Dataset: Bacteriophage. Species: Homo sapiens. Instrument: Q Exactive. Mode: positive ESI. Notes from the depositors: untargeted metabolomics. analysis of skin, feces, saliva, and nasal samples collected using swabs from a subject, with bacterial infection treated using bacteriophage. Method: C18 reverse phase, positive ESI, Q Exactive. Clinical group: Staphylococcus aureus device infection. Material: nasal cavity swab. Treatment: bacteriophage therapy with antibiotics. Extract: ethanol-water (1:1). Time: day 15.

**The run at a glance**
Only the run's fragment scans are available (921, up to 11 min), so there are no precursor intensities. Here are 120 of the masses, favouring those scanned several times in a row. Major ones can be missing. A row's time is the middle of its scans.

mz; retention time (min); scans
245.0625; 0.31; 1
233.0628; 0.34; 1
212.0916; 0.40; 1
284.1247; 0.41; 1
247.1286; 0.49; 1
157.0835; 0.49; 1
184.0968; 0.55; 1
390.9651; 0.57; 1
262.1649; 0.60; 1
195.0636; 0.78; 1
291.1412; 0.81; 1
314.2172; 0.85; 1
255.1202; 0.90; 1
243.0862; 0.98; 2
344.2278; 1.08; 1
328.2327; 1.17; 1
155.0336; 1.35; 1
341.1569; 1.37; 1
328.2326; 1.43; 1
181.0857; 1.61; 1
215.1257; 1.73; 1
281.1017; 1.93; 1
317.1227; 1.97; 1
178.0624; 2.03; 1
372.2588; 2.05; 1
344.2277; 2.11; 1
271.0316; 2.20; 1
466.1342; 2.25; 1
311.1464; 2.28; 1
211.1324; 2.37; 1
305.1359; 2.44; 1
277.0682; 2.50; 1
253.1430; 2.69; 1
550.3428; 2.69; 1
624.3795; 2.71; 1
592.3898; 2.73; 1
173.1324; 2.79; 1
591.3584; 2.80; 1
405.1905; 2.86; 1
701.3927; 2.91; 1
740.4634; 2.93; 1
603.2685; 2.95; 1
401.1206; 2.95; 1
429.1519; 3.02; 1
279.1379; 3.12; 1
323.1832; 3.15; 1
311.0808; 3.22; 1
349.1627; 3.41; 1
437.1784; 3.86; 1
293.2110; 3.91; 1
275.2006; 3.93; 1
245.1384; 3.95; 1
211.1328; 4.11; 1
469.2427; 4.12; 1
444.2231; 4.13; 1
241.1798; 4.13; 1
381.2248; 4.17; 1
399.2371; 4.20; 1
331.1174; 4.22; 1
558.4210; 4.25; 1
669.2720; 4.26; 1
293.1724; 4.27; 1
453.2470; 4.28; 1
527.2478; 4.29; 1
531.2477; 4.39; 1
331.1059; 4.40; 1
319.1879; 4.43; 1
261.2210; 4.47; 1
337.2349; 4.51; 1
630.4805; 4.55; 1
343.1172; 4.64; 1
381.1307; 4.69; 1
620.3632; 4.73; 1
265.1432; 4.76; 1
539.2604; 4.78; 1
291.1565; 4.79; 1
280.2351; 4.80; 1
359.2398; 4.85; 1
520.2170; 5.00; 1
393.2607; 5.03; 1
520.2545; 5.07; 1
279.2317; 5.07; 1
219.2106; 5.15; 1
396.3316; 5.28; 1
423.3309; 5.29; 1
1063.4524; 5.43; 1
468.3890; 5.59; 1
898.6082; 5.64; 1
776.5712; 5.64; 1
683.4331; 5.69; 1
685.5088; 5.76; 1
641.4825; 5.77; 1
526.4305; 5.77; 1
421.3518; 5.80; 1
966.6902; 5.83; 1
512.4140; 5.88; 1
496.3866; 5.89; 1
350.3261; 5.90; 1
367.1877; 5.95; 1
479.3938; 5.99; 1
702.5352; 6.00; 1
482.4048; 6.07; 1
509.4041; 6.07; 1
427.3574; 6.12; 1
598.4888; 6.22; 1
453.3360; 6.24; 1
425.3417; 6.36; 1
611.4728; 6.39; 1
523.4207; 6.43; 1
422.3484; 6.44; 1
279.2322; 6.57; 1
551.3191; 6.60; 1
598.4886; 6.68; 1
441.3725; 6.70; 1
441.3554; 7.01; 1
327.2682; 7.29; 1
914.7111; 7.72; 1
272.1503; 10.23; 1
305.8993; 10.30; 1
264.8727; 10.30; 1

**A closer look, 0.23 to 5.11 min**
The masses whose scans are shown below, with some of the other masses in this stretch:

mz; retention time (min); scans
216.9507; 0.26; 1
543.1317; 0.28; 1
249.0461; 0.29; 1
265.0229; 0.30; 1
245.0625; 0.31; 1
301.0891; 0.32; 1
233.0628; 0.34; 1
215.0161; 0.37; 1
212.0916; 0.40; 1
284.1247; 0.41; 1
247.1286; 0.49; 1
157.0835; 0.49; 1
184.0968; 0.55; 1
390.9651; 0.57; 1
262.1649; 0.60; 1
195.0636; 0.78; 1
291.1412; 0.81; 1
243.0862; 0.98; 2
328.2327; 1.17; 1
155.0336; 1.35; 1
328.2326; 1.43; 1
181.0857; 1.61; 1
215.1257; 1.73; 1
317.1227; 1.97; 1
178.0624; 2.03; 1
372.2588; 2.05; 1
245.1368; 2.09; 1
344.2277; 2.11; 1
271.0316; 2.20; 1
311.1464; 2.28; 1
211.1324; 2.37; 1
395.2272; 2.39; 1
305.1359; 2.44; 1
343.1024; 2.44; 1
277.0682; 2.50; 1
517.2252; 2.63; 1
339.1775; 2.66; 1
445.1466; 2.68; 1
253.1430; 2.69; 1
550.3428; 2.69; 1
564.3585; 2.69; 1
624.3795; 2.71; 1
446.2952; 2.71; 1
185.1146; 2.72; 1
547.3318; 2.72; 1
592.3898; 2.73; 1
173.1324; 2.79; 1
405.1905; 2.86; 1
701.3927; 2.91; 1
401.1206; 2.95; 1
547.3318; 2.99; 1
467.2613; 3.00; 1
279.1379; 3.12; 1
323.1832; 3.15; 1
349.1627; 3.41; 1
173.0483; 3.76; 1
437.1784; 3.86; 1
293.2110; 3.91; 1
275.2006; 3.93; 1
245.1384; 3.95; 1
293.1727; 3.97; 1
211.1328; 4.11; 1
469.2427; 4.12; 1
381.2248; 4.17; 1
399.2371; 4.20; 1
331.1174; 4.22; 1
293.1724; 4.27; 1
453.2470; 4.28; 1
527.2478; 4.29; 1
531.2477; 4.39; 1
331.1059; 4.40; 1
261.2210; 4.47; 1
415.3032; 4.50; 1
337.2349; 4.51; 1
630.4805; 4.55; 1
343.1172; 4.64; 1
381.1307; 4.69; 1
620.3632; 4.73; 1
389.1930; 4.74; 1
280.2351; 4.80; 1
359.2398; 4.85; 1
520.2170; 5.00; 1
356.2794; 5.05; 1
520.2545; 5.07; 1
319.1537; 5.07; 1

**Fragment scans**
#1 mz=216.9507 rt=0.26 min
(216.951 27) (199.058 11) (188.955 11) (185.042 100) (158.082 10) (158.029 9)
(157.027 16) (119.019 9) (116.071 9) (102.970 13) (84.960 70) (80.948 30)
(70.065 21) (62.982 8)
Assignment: Likely inorganic or metal-containing ion. This scan alone may not settle the call.

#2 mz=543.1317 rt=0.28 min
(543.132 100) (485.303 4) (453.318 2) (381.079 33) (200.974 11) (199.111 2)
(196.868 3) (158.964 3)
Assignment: Ion formula probably C21H28NaO15+.
Annotated peaks:
199.111 C14H15O+
381.079 C15H18NaO10+
543.132 C21H28NaO15+ (precursor)

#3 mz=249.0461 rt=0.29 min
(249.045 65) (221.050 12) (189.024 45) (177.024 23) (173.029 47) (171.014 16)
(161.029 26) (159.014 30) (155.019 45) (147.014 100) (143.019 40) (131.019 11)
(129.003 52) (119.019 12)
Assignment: Losses from the precursor: CO to 221.050, C2H4O2 to 189.024. No confident formula. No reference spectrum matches.

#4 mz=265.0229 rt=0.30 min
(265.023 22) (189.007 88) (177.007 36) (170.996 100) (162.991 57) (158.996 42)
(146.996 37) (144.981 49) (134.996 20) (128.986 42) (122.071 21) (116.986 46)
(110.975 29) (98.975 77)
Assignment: Likely calcium adduct ion: CaC7H13O8+.

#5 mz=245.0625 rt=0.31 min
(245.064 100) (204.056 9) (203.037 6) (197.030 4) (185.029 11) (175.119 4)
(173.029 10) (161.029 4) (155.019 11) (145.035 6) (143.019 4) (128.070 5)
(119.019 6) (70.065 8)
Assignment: No confident formula. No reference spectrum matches.

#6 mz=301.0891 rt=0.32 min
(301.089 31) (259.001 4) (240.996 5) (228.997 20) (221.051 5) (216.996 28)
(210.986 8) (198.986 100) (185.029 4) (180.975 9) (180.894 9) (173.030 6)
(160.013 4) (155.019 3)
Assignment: Ion formula probably C11H18NaO8+. Another ion of the same compound would help confirm this.
Annotated peaks:
198.986 C5H4NaO7+
216.996 C5H6NaO8+ loss of C6H12
301.089 C11H18NaO8+ (precursor)

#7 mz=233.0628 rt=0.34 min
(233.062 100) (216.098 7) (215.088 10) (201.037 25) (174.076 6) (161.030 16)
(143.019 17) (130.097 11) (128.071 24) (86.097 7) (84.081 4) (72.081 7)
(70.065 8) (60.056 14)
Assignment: Losses from the precursor: CH4O to 201.037. Fragments with one fitting formula: 128.071 C6H10NO2+, 70.065 C4H8N+. Possible markers: 70.065 (proline immonium). No confident formula. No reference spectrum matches.

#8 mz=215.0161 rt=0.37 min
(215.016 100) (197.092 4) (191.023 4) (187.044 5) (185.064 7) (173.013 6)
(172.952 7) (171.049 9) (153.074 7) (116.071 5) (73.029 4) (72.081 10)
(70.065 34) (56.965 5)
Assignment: Fragments with one fitting formula: 73.029 C3H5O2+. No confident formula. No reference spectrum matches.

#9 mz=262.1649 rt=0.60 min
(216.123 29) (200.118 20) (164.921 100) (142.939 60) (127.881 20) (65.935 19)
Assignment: Ion formula probably C12H24NO5+. This scan alone may not settle the call.

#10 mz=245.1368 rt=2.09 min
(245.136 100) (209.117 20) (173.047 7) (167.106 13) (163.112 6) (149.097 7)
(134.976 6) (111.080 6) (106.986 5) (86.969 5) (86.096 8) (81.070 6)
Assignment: Losses from the precursor: 2 H2O to 209.117. Fragments with one fitting formula: 111.080 C7H11O+, 86.096 C5H12N+, 81.070 C6H9+. Possible markers: 86.096 (leucine or isoleucine immonium). No confident formula. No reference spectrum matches.

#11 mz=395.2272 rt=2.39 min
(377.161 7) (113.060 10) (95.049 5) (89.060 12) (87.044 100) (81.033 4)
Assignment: Ion C18H35O9+, likely [M+H]+ of C18H34O9; structure open.
Chance of each structure for C18H34O9 [M+H]+:
C=COCCOCCOCCOCCOCCOCCOCCOC(C)=O, p=0.17
C=COCCOCCOCCOCCOCCOCCOCCC(=O)OC, p=0.05
C#COCCOCCOCCOCCOCCOCCOCCOCCO, p=0.04
CC(=O)OCCOCCOCCOCCOCCOCC1COC(C)(C)O1 (in silico), p=0.03
not listed, p=0.71
Annotated peaks:
81.033 C5H5O+
87.044 C4H7O2+
89.060 C4H9O2+
95.049 C6H7O+
113.060 C6H9O2+

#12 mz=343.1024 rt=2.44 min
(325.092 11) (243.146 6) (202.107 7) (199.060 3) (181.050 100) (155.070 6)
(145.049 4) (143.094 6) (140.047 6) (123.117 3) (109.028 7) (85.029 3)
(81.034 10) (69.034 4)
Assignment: Tentatively COc1cc(C(=O)OCC2OC(O)C(O)C(O)C2O)cc(OC)c1O or a related isomer (C15H20O10, [M+H-H2O]+).
Annotated peaks:
81.034 C5H5O+
109.028 C6H5O2+
145.049 C6H9O4+
155.070 C8H11O3+
181.050 C9H9O4+
325.092 C15H17O8+ loss of H2O

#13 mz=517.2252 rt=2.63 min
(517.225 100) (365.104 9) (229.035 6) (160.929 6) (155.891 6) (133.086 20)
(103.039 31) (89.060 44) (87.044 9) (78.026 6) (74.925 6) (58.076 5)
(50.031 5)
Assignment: Ion C22H38NaO12+, likely [M+Na]+ of C22H38O12; structure open.
Annotated peaks:
87.044 C4H7O2+
89.060 C4H9O2+
103.039 C4H7O3+
133.086 C6H13O3+
517.225 C22H38NaO12+ (precursor)

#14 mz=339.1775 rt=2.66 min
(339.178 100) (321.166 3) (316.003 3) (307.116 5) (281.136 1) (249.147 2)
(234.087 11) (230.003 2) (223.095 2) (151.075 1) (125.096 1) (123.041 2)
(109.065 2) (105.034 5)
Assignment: Ion formula probably C16H28NaO6+.
Annotated peaks:
105.034 C7H5O+
109.065 C7H9O+
123.041 C5H8NaO2+
125.096 C8H13O+
151.075 C9H11O2+
223.095 C10H16NaO4+
249.147 C13H22NaO3+ loss of C3H6O3
281.136 C13H22NaO5+ loss of C3H6O
321.166 C16H26NaO5+ loss of H2O
339.178 C16H28NaO6+ (precursor)

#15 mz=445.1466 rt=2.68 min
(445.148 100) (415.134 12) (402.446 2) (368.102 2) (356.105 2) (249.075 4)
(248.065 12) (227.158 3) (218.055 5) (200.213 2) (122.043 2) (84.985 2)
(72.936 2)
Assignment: Ion formula C21H26NaO9+; adduct and structure open. This scan alone may not settle the call.

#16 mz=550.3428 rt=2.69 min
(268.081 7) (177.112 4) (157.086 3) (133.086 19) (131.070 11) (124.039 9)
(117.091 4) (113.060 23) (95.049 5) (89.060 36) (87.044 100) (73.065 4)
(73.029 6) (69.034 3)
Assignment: Ion C23H52NO13+, likely [M+NH4]+ of C23H48O13; structure open.
Chance of each structure for C23H48O13 [M+NH4]+:
COC(O)COCCOCCOCCOCCOCCOCCOCCOCCOCCOCCO, p=0.18
OCCOCCOCCOCC(COCCOCCO)(COCCOCCO)COCCOCCO, p=0.04
not listed, p=0.78
Annotated peaks:
73.029 C3H5O2+
73.065 C4H9O+
87.044 C4H7O2+
89.060 C4H9O2+
95.049 C6H7O+
113.060 C6H9O2+
117.091 C6H13O2+
131.070 C6H11O3+
133.086 C6H13O3+
177.112 C8H17O4+
268.081 C12H14NO6+

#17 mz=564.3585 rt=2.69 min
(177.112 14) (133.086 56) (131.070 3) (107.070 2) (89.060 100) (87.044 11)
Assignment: Neutral formula C24H50O13 ([M+NH4]+); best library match dodecaethylene glycol, SMILES OCCOCCOCCOCCOCCOCCOCCOCCOCCOCCOCCOCCO.
Annotated peaks:
87.044 C4H7O2+
89.060 C4H9O2+ from *CCOCCO
131.070 C6H11O3+
133.086 C6H13O3+ from *CCOCCOCCO
177.112 C8H17O4+ from *CCOCCOCCOCCO

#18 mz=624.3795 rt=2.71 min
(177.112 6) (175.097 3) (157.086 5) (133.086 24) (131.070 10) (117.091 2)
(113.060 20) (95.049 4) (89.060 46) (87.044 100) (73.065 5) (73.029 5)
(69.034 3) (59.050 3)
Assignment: Fragments with one fitting formula: 133.086 C6H13O3+, 131.070 C6H11O3+, 113.060 C6H9O2+, 89.060 C4H9O2+, 87.044 C4H7O2+. Possible markers: 133.086 (polyethylene glycol unit), 89.060 (polyethylene glycol unit). No confident formula. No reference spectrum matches.

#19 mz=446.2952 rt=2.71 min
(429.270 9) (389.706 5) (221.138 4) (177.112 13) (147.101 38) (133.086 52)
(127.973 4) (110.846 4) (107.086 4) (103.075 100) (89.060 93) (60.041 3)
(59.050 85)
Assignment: Likely nonaethylene glycol monomethyl ether, COCCOCCOCCOCCOCCOCCOCCOCCOCCO (C19H40O10, [M+NH4]+). Class: Organooxygen compounds.
Chance of each structure for C19H40O10 [M+NH4]+:
nonaethylene glycol monomethyl ether, COCCOCCOCCOCCOCCOCCOCCOCCOCCO, p=0.74
not listed, p=0.26
Annotated peaks:
59.050 C3H7O+
89.060 C4H9O2+
103.075 C5H11O2+ from *CCOCCOC
133.086 C6H13O3+
147.101 C7H15O3+ from *CCOCCOCCOC
177.112 C8H17O4+
429.270 C19H41O10+ loss of NH3

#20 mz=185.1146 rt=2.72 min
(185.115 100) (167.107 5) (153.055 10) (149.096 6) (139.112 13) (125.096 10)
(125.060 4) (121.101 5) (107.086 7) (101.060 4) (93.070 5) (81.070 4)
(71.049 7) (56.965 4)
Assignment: Fragments with one fitting formula: 125.060 C7H9O2+. No confident formula. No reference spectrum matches.

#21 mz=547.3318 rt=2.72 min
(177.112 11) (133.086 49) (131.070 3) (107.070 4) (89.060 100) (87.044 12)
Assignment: Appears at about the same time as scan 17, and together they fit one molecule, C24H50O13, as [M+NH4]+ there and [M+H]+ here. Tentatively dodecaethylene glycol, OCCOCCOCCOCCOCCOCCOCCOCCOCCOCCOCCOCCO (C24H50O13, [M+H]+). Class: Organooxygen compounds.
Chance of each structure for C24H50O13 [M+H]+:
dodecaethylene glycol, OCCOCCOCCOCCOCCOCCOCCOCCOCCOCCOCCOCCO, p=0.60
not listed, p=0.40
Annotated peaks:
87.044 C4H7O2+
89.060 C4H9O2+
133.086 C6H13O3+
177.112 C8H17O4+

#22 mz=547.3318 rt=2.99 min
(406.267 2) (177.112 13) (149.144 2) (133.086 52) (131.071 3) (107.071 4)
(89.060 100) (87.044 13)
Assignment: Tentatively dodecaethylene glycol, OCCOCCOCCOCCOCCOCCOCCOCCOCCOCCOCCOCCO (C24H50O13, [M+H]+). Class: Organooxygen compounds.
Chance of each structure for C24H50O13 [M+H]+:
dodecaethylene glycol, OCCOCCOCCOCCOCCOCCOCCOCCOCCOCCOCCOCCO, p=0.60
not listed, p=0.40
Annotated peaks:
87.044 C4H7O2+
89.060 C4H9O2+
107.071 C4H11O3+
133.086 C6H13O3+
177.112 C8H17O4+

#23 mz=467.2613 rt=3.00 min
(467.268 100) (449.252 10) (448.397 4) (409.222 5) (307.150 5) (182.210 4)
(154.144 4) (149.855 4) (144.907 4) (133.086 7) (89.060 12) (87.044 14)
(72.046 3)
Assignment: Losses from the precursor: H2O to 449.252. Fragments with one fitting formula: 133.086 C6H13O3+, 89.060 C4H9O2+, 87.044 C4H7O2+. Possible markers: 133.086 (polyethylene glycol unit), 89.060 (polyethylene glycol unit). No confident formula. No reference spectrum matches.

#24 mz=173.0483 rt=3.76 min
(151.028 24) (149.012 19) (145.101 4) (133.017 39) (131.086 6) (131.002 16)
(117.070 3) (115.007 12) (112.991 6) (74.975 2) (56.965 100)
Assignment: Likely calcium adduct ion: CaC6H13O3+.

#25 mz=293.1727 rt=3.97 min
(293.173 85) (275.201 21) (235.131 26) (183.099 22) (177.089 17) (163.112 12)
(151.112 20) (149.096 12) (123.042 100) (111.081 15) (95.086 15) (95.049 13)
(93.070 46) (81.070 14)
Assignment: Ion formula probably C15H26NaO4+. This scan alone may not settle the call.
Annotated peaks:
81.070 C6H9+
93.070 C7H9+
95.049 C6H7O+
95.086 C7H11+
111.081 C7H11O+
123.042 C5H8NaO2+
149.096 C10H13O+
151.112 C10H15O+
163.112 C11H15O+
177.089 C9H14NaO2+
183.099 C8H16NaO3+
235.131 C12H20NaO3+ loss of C3H6O
293.173 C15H26NaO4+ (precursor)

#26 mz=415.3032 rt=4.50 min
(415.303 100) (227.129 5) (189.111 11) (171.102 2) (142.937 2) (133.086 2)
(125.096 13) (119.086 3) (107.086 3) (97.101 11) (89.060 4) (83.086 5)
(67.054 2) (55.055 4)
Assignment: Fragments with one fitting formula: 171.102 C9H15O3+, 133.086 C6H13O3+, 125.096 C8H13O+, 119.086 C9H11+, 107.086 C8H11+, 97.101 C7H13+, 89.060 C4H9O2+, 83.086 C6H11+, 67.054 C5H7+, 55.055 C4H7+. Possible markers: 133.086 (polyethylene glycol unit), 89.060 (polyethylene glycol unit). No confident formula. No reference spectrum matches.

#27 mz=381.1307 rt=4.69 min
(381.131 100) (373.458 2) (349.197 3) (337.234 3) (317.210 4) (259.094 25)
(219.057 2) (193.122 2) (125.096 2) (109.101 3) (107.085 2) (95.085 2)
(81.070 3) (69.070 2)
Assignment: Ion formula probably C20H22NaO6+.
Annotated peaks:
69.070 C5H9+
81.070 C6H9+
95.085 C7H11+
107.085 C8H11+
109.101 C8H13+
125.096 C8H13O+
193.122 C12H17O2+
259.094 C13H16NaO4+
381.131 C20H22NaO6+ (precursor)

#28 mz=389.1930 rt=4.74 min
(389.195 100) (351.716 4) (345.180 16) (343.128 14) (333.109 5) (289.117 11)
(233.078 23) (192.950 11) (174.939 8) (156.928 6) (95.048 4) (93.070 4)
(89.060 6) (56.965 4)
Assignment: Ion formula probably C20H30NaO6+. This scan alone may not settle the call.

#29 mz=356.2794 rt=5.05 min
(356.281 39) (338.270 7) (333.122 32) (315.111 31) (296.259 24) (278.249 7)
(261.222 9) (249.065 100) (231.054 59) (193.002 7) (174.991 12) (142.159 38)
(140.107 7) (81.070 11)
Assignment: Ion formula C20H38NO4+; adduct and structure open. Much of the strong signal is not assigned to this ion.

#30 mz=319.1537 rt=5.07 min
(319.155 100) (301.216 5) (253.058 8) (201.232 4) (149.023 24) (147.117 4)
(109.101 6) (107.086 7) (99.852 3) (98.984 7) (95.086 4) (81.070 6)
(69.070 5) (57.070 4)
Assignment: Ion formula probably C18H23O5+.
Annotated peaks:
57.070 C4H9+
69.070 C5H9+
81.070 C6H9+
95.086 C7H11+
107.086 C8H11+
109.101 C8H13+
147.117 C11H15+
149.023 C8H5O3+
319.155 C18H23O5+ (precursor)

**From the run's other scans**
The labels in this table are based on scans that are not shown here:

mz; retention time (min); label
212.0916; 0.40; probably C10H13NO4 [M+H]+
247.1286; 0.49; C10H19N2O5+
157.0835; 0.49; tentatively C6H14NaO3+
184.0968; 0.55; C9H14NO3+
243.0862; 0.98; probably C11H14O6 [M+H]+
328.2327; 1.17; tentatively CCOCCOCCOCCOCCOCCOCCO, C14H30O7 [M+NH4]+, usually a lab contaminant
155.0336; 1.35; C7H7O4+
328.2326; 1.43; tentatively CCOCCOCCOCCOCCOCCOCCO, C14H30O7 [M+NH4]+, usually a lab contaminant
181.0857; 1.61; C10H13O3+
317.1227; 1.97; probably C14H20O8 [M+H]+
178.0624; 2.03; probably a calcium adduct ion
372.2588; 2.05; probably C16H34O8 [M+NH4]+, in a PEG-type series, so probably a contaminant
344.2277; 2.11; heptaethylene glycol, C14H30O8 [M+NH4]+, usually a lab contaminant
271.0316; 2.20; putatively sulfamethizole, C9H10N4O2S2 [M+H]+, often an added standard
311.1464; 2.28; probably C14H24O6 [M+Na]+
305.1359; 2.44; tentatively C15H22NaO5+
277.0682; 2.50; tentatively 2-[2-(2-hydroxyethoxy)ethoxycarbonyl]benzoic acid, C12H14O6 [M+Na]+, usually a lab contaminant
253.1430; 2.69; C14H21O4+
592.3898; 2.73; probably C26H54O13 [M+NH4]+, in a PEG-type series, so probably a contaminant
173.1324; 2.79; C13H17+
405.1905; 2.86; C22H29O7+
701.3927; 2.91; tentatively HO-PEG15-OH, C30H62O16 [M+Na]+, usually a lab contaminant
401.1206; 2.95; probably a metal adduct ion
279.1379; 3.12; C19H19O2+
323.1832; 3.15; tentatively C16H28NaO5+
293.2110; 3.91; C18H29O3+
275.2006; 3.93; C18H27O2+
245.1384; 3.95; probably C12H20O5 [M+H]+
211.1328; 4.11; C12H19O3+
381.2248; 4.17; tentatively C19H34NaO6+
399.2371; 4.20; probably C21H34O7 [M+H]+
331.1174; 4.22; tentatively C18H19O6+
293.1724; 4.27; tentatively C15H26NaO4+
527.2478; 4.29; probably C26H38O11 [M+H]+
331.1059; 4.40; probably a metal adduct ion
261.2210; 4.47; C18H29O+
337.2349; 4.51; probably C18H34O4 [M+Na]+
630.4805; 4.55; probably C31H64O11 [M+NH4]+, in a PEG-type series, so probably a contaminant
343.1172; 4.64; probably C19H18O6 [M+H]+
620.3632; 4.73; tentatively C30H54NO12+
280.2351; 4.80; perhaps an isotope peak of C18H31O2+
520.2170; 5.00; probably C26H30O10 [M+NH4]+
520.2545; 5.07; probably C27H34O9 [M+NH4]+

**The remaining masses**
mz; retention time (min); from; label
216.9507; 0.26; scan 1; probably an inorganic or metal-containing ion
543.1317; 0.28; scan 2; tentatively C21H28NaO15+
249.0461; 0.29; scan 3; unlabelled
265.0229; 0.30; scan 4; probably a calcium adduct ion
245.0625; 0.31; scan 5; unlabelled
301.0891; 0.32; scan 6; tentatively C11H18NaO8+
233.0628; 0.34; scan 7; unlabelled
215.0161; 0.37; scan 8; unlabelled
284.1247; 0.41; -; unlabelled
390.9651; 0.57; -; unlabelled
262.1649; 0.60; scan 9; tentatively C12H24NO5+
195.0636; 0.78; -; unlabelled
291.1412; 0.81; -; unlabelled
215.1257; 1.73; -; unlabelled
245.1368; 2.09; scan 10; unlabelled
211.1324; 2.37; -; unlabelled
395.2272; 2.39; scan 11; probably C18H34O9 [M+H]+
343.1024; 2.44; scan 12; tentatively COc1cc(C(=O)OCC2OC(O)C(O)C(O)C2O)cc(OC)c1O or an isomer, C15H20O10 [M+H-H2O]+
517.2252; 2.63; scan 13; probably C22H38O12 [M+Na]+
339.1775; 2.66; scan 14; tentatively C16H28NaO6+
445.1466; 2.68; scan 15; probably C21H26NaO9+
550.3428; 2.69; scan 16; probably C23H48O13 [M+NH4]+, in a PEG-type series, so probably a contaminant
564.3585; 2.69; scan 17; putatively dodecaethylene glycol, C24H50O13 [M+NH4]+, usually a lab contaminant
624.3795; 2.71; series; likely a PEG-type polymer or detergent, in a series 44.026 Da apart in neutral mass
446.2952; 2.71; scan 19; likely nonaethylene glycol monomethyl ether, C19H40O10 [M+NH4]+, usually a lab contaminant
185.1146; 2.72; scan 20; unlabelled
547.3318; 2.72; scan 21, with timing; probably [M+H]+ of the molecule that gives 564.3585 (putatively dodecaethylene glycol), usually a lab contaminant
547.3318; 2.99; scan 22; tentatively dodecaethylene glycol, C24H50O13 [M+H]+, usually a lab contaminant
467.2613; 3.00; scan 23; unlabelled
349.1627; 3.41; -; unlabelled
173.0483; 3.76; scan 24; probably a calcium adduct ion
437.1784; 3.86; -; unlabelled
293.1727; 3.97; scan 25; tentatively C15H26NaO4+
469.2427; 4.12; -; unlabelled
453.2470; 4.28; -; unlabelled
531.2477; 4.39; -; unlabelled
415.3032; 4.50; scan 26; unlabelled
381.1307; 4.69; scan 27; tentatively C20H22NaO6+
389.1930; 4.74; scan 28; tentatively C20H30NaO6+
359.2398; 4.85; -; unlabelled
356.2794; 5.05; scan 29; probably C20H38NO4+ (the spectrum may be mixed)
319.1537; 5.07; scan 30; tentatively C18H23O5+

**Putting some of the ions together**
- At 2.69 min, 2 masses probably come from one molecule, putatively dodecaethylene glycol (C24H50O13), usually a lab contaminant: 564.3585 [M+NH4]+ and 547.3318 [M+H]+.